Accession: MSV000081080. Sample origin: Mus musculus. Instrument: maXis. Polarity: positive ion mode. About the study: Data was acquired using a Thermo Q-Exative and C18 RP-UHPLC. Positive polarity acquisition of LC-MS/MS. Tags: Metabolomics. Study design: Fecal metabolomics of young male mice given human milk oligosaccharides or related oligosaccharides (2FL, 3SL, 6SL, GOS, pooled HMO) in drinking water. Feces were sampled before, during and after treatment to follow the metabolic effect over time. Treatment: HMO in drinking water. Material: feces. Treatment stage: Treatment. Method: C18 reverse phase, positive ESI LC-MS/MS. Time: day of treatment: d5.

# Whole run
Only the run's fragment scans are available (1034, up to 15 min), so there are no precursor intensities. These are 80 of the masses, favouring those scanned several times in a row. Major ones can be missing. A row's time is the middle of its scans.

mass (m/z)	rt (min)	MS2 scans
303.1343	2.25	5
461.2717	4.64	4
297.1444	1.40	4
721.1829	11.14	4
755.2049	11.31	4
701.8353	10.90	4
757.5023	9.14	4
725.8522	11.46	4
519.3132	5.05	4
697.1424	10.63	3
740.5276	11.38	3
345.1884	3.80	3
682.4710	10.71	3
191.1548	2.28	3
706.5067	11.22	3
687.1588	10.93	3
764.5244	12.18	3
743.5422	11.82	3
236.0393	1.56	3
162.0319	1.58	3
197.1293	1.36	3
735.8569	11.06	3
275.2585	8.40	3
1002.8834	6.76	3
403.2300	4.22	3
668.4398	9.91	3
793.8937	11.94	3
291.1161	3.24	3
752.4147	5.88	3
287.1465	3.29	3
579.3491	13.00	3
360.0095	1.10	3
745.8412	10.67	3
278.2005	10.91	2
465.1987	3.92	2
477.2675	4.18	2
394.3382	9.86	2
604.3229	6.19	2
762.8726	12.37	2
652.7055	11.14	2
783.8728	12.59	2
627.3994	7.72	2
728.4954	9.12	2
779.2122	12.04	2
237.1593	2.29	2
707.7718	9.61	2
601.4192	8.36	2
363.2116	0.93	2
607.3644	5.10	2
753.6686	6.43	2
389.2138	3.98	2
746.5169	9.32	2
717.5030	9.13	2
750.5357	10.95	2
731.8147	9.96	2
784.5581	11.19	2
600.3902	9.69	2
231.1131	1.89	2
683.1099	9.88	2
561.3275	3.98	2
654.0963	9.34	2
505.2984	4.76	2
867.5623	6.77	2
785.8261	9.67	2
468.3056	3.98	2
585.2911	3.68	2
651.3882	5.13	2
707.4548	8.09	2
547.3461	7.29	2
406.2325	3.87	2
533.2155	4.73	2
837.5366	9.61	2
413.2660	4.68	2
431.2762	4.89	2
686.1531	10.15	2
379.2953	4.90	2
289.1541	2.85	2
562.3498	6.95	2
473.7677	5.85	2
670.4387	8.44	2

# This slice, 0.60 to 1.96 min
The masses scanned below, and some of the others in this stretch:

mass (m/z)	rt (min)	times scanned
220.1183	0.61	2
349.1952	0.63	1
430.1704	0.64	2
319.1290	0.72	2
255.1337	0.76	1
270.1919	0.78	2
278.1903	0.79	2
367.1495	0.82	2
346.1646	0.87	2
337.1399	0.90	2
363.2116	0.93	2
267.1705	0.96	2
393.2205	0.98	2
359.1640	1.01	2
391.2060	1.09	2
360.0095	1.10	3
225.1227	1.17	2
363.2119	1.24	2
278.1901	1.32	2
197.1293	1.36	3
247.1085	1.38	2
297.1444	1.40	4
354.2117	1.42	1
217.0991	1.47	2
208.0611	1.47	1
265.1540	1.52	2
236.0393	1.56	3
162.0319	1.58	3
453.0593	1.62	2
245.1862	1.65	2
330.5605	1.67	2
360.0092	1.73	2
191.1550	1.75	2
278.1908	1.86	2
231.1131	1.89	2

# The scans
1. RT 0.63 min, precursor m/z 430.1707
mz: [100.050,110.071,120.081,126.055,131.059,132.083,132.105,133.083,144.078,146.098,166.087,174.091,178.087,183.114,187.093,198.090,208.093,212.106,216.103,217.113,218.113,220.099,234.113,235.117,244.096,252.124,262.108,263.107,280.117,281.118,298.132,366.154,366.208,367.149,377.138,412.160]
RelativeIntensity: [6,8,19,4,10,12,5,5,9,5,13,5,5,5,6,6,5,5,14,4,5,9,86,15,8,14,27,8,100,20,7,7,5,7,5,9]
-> Ion C19H28NO10+, likely [M+H]+ of C19H27NO10; structure open. Confidence 0.92.
Peak assignments: 120.081 = C8H10N+ | 126.055 = C6H8NO2+ | 146.098 = C10H12N+ | 166.087 = C9H12NO2+ | 178.087 = C10H12NO2+ | 216.103 = C13H14NO2+ | 220.099 = C12H14NO3+ | 234.113 = C13H16NO3+ loss of C6H12O7 | 252.124 = C13H18NO4+ loss of C6H10O6 | 262.108 = C14H16NO4+ loss of C5H12O6 | 263.107 = C18H15O2+ | 366.154 = C18H24NO7+ loss of CH2O2 + H2O | 412.160 = C19H26NO9+ loss of H2O

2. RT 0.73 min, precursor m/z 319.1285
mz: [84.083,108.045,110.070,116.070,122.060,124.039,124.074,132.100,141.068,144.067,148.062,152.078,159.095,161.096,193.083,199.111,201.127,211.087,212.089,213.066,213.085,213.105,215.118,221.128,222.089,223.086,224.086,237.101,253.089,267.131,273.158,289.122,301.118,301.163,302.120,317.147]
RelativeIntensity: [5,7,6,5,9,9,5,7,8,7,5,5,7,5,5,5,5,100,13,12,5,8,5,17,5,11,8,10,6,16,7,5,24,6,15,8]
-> Best ion formula, uncertain: C16H19N2O5+. Confidence 0.57.
Peak assignments: 108.045 = C6H6NO+ | 116.070 = C5H10NO2+ | 122.060 = C7H8NO+ loss of C9H11NO4 | 124.039 = C6H6NO2+ loss of C10H13NO3 | 144.067 = C6H10NO3+ loss of C10H9NO2 | 161.096 = C11H13O+ loss of C5H6N2O4 | 193.083 = C6H13N2O5+ loss of C10H6 | 199.111 = C14H15O+ loss of C2H4N2O4 | 201.127 = C14H17O+ loss of C2H2N2O4 | 211.087 = C13H11N2O+ loss of C3H8O4 | 213.066 = C12H9N2O2+ loss of C4H10O3 | 215.118 = C13H15N2O+ loss of C3H4O4 | 221.128 = C12H17N2O2+ loss of C4H2O3 | 223.086 = C14H11N2O+ | 301.118 = C16H17N2O4+ loss of H2O

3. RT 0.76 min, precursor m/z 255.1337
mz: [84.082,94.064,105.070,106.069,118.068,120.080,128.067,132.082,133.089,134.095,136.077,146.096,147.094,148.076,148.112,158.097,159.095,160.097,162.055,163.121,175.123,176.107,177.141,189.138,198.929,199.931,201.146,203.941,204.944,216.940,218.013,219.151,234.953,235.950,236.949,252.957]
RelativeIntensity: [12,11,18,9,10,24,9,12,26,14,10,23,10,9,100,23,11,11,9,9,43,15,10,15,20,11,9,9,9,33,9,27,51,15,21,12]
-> Ion formula C12H19N2O4+; adduct and structure open. A better scan would help confirm this.

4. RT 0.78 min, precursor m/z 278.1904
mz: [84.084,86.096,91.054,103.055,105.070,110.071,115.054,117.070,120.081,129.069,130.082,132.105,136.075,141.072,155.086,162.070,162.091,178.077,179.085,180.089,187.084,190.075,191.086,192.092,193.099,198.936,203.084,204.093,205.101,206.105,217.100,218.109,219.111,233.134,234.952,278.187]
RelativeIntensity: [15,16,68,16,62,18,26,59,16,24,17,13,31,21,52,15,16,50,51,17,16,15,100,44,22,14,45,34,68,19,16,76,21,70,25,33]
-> Ion formula C20H24N+; adduct and structure open. Confidence 1.00.
Peak assignments: 86.096 = C5H12N+ loss of C15H12 | 91.054 = C7H7+ loss of C13H17N | 103.055 = C8H7+ loss of C12H17N | 105.070 = C8H9+ loss of C12H15N | 115.054 = C9H7+ loss of C11H17N | 117.070 = C9H9+ loss of C11H15N | 120.081 = C8H10N+ loss of C12H14 | 155.086 = C12H11+ loss of C8H13N | 178.077 = C14H10+• | 179.085 = C14H11+ loss of C6H13N | 191.086 = C15H11+ loss of C5H13N | 204.093 = C16H12+• | 205.101 = C16H13+ loss of C4H11N | 218.109 = C17H14+• | 233.134 = C18H17+ loss of C2H7N

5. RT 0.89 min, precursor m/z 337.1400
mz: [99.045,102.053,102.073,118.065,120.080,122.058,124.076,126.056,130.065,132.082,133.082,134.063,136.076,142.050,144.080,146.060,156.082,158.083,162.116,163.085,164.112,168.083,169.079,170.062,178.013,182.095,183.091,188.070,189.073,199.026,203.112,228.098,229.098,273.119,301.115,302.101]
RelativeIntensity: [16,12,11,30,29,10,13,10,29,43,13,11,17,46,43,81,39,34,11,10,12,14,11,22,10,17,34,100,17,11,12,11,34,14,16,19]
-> Ion C16H21N2O6+, likely [M+H]+ of C16H20N2O6; structure open. Confidence 0.93.
Peak assignments: 99.045 = C5H7O2+ | 118.065 = C8H8N+ | 120.080 = C8H10N+ | 124.076 = C7H10NO+ | 126.056 = C6H8NO2+ | 130.065 = C9H8N+ | 132.082 = C9H10N+ | 136.076 = C8H10NO+ | 142.050 = C6H8NO3+ loss of C10H13NO3 | 146.060 = C9H8NO+ loss of C7H13NO5 | 156.082 = C11H10N+ loss of C5H11NO6 | 162.116 = C10H14N2+• | 182.095 = C10H14O3+• | 183.091 = C12H11N2+ loss of C4H10O6 | 188.070 = C11H10NO2+ loss of C5H11NO4 | 229.098 = C13H13N2O2+ loss of C3H8O4 | 302.101 = C16H16NO5+ loss of H2O + NH3
Ranked candidates for C16H20N2O6 [M+H]+: 11% NC(Cc1cn(C2OCC(O)C(O)C2O)c2ccccc12)C(=O)O | 9% NC(Cc1cn(C2OC(CO)C(O)C2O)c2ccccc12)C(=O)O (in silico) | 8% O=C(O)C1Cc2c([nH]c3ccccc23)C(C(O)C(O)C(O)CO)N1 | 7% NC(Cc1c(C2OCC(O)C(O)C2O)[nH]c2ccccc12)C(=O)O | 65% none of these

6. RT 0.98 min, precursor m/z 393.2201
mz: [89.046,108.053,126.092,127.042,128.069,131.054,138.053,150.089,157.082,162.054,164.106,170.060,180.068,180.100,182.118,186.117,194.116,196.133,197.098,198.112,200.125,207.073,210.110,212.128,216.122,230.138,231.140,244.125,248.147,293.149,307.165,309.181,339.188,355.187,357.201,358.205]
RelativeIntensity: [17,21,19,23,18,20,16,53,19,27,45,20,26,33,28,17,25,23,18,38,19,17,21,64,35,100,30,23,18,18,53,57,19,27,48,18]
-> Neutral losses: 2 H2O to 357.201. Fragments with one fitting formula: 126.092 C7H12NO+.

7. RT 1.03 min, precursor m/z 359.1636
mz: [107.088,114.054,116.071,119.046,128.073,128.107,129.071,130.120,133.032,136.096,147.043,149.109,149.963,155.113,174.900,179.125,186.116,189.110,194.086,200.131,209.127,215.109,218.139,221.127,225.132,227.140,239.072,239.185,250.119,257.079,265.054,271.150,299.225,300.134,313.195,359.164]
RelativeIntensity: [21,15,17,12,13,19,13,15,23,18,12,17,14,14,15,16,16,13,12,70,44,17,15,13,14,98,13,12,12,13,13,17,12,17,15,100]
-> Fragments with one fitting formula: 129.071 C10H9+, 116.071 C5H10NO2+.

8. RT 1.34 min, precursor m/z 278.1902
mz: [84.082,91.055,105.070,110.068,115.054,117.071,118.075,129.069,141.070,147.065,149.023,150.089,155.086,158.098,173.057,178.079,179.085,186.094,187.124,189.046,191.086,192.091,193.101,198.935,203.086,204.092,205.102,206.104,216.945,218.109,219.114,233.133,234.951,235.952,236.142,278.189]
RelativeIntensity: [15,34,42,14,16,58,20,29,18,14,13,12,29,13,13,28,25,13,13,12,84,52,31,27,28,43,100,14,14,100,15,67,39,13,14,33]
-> Ion formula C20H24N+; adduct and structure open. Confidence 1.00.
Peak assignments: 84.082 = C5H10N+ loss of C15H14 | 91.055 = C7H7+ loss of C13H17N | 105.070 = C8H9+ loss of C12H15N | 115.054 = C9H7+ loss of C11H17N | 117.071 = C9H9+ loss of C11H15N | 141.070 = C11H9+ loss of C9H15N | 155.086 = C12H11+ loss of C8H13N | 178.079 = C14H10+• | 179.085 = C14H11+ loss of C6H13N | 191.086 = C15H11+ loss of C5H13N | 193.101 = C15H13+ loss of C5H11N | 205.102 = C16H13+ loss of C4H11N | 218.109 = C17H14+• | 233.133 = C18H17+ loss of C2H7N | 278.189 = precursor

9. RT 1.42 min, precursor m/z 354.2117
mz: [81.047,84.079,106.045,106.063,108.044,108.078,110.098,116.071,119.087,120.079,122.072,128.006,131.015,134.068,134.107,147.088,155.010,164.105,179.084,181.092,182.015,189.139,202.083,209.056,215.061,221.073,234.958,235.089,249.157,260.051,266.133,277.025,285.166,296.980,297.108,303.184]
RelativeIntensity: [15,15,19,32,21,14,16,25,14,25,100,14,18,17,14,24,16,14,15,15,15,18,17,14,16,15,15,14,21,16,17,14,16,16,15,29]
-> Fragments with one fitting formula: 119.087 C9H11+, 116.071 C5H10NO2+, 110.098 C7H12N+. Candidate ion formulas, none certain: C15H32NO8+, score 0.11.

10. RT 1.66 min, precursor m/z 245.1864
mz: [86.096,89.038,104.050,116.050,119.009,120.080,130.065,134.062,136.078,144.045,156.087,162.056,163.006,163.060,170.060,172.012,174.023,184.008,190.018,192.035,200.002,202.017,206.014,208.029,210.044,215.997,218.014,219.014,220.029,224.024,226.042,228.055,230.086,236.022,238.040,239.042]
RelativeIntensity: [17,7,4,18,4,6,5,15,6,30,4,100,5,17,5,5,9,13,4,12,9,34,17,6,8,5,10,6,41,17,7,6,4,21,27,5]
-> Fragments with one fitting formula: 86.096 C5H12N+. Possible markers: 86.096 (leucine or isoleucine immonium).

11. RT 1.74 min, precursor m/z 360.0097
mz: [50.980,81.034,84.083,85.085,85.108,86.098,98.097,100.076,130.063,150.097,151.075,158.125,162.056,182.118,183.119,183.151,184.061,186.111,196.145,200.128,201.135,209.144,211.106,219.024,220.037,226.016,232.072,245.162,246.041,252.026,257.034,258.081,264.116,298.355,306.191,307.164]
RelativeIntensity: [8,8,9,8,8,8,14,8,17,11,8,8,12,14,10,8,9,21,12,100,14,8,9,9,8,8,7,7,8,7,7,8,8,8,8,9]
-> Fragments with one fitting formula: 98.097 C6H12N+, 86.098 C5H12N+.

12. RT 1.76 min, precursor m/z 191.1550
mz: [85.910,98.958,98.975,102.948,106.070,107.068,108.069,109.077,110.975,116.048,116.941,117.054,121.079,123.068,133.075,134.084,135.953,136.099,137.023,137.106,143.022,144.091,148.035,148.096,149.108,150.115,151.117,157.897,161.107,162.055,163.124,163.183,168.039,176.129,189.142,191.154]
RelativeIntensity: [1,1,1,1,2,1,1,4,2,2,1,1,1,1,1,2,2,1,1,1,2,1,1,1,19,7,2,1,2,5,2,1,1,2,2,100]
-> Ion C12H19N2+, likely [M+H]+ of C12H18N2; structure open. A better scan would help confirm this. Confidence 0.75.
Peak assignments: 109.077 = C6H9N2+ loss of C6H10 | 134.084 = C8H10N2+• | 149.108 = C9H13N2+ loss of C3H6 | 150.115 = C9H14N2+• | 161.107 = C10H13N2+ loss of C2H6 | 163.124 = C10H15N2+ loss of C2H4 | 191.154 = precursor
Ranked candidates for C12H18N2 [M+H]+: 10% 4-hex-5-en-2-yl-3,6-dimethylpyridazine, C=CCCC(C)c1cc(C)nnc1C | 9% 4-(azepan-1-yl)aniline, Nc1ccc(N2CCCCCC2)cc1 | 6% 3,3,7-trimethyl-1,2-dihydroindene-4,6-diamine, Cc1c(N)cc(N)c2c1CCC2(C)C | 75% none of these

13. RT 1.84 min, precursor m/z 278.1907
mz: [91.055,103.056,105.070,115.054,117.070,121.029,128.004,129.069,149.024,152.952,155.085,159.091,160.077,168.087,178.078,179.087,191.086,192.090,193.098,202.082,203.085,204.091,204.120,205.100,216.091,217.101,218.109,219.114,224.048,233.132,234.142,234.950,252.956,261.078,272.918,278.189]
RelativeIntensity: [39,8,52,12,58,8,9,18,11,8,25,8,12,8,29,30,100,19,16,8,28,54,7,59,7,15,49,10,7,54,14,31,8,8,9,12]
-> Ion formula C20H24N+; adduct and structure open. Confidence 1.00.
Peak assignments: 91.055 = C7H7+ loss of C13H17N | 105.070 = C8H9+ loss of C12H15N | 115.054 = C9H7+ loss of C11H17N | 117.070 = C9H9+ loss of C11H15N | 178.078 = C14H10+• | 191.086 = C15H11+ loss of C5H13N | 218.109 = C17H14+• | 233.132 = C18H17+ loss of C2H7N | 234.142 = C18H18+• | 278.189 = precursor

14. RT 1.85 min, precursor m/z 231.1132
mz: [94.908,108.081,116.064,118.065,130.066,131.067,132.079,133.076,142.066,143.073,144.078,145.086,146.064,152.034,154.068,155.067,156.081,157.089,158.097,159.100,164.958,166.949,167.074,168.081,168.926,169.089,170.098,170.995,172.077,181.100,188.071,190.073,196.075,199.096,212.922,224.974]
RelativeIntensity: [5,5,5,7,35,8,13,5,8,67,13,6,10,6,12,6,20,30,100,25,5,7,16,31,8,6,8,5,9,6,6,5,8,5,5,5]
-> [M+H]+ of C13H14N2O2. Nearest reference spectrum Tetrahydroharman-3-carboxylic acid, c12ccccc1[nH]c1c2CC(C(=O)O)NC1C; the fit is partial, so an isomer is as likely.
Peak assignments: 118.065 = C8H8N+ loss of C5H7NO2 | 130.066 = C9H8N+ loss of C4H7NO2 | 142.066 = C10H8N+ loss of C3H7NO2 | 143.073 = C10H9N+• | 156.081 = C11H10N+ loss of C2H5NO2 | 157.089 = C11H11N+• | 158.097 = C11H12N+ loss of C2H3NO2 | 167.074 = C12H9N+• | 168.081 = C12H10N+ loss of CH5NO2 | 170.098 = C12H12N+ loss of CH3NO2 | 188.071 = C11H10NO2+ loss of C2H5N | 196.075 = C13H10NO+ loss of H2O + NH3

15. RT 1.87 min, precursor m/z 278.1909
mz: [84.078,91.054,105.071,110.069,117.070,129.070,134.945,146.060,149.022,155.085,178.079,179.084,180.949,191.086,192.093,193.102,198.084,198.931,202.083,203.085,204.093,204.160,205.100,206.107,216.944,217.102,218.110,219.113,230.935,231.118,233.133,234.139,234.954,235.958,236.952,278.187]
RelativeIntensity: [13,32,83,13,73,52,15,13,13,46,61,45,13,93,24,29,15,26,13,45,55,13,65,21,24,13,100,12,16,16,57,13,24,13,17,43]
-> Ion formula C20H24N+; adduct and structure open. Confidence 1.00.
Peak assignments: 91.054 = C7H7+ loss of C13H17N | 105.071 = C8H9+ loss of C12H15N | 117.070 = C9H9+ loss of C11H15N | 129.070 = C10H9+ loss of C10H15N | 155.085 = C12H11+ loss of C8H13N | 178.079 = C14H10+• | 191.086 = C15H11+ loss of C5H13N | 192.093 = C15H12+• | 193.102 = C15H13+ loss of C5H11N | 204.093 = C16H12+• | 218.110 = C17H14+• | 233.133 = C18H17+ loss of C2H7N

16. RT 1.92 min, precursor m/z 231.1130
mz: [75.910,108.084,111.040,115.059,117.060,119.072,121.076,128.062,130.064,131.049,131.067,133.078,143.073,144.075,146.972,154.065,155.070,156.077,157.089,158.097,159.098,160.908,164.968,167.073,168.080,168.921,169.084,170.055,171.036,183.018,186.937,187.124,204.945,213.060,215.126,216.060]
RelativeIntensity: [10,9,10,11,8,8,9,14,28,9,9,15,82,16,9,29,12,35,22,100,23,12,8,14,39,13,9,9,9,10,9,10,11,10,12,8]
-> [M+H]+ of C13H14N2O2, probably Tetrahydroharman-3-carboxylic acid, CC1NC(C(=O)O)Cc2c1[nH]c1ccccc21. Confidence 0.80. Likely class: Harmala alkaloids. A better scan would help confirm this.
Peak assignments: 121.076 = C7H9N2+ loss of C6H6O2 | 128.062 = C10H8+• | 131.049 = C9H7O+ loss of C4H8N2O | 143.073 = C10H9N+• | 154.065 = C11H8N+ loss of C2H7NO2 | 157.089 = C11H11N+• | 158.097 = C11H12N+ loss of C2H3NO2 | 167.073 = C12H9N+• | 168.080 = C12H10N+ loss of CH5NO2 | 187.124 = C12H15N2+ loss of CO2
Ranked candidates for C13H14N2O2 [M+H]+: 80% Tetrahydroharman-3-carboxylic acid, CC1NC(C(=O)O)Cc2c1[nH]c1ccccc21 | 20% none of these

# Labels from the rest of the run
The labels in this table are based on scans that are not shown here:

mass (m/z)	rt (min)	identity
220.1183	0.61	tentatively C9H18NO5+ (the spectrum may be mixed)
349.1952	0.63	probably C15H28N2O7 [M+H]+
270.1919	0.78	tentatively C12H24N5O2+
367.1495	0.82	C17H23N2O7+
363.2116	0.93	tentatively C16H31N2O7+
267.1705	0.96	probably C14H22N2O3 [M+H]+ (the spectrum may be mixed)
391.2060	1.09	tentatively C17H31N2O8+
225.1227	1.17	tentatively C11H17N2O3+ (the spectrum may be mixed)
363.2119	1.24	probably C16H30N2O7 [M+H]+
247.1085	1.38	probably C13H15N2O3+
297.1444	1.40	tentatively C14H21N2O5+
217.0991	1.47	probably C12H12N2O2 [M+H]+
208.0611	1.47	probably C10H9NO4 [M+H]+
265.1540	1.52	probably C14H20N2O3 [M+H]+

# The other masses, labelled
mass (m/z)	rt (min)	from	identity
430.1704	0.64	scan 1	probably C19H27NO10 [M+H]+
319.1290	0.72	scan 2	tentatively C16H19N2O5+
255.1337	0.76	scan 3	probably C12H19N2O4+
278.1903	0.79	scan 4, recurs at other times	C20H24N+ (perhaps background, or a peak's tail)
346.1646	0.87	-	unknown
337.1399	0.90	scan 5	probably C16H20N2O6 [M+H]+
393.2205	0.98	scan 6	unknown
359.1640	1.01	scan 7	unknown
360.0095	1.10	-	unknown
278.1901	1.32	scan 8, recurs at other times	C20H24N+ (perhaps background, or a peak's tail)
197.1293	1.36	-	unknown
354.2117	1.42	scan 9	unknown
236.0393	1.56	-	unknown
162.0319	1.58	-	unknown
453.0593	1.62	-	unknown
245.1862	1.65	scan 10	unknown
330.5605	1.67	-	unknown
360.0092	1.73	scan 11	unknown
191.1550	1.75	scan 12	probably C12H18N2 [M+H]+
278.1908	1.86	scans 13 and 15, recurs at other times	C20H24N+ (perhaps background, or a peak's tail)
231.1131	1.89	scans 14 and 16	likely Tetrahydroharman-3-carboxylic acid, C13H14N2O2 [M+H]+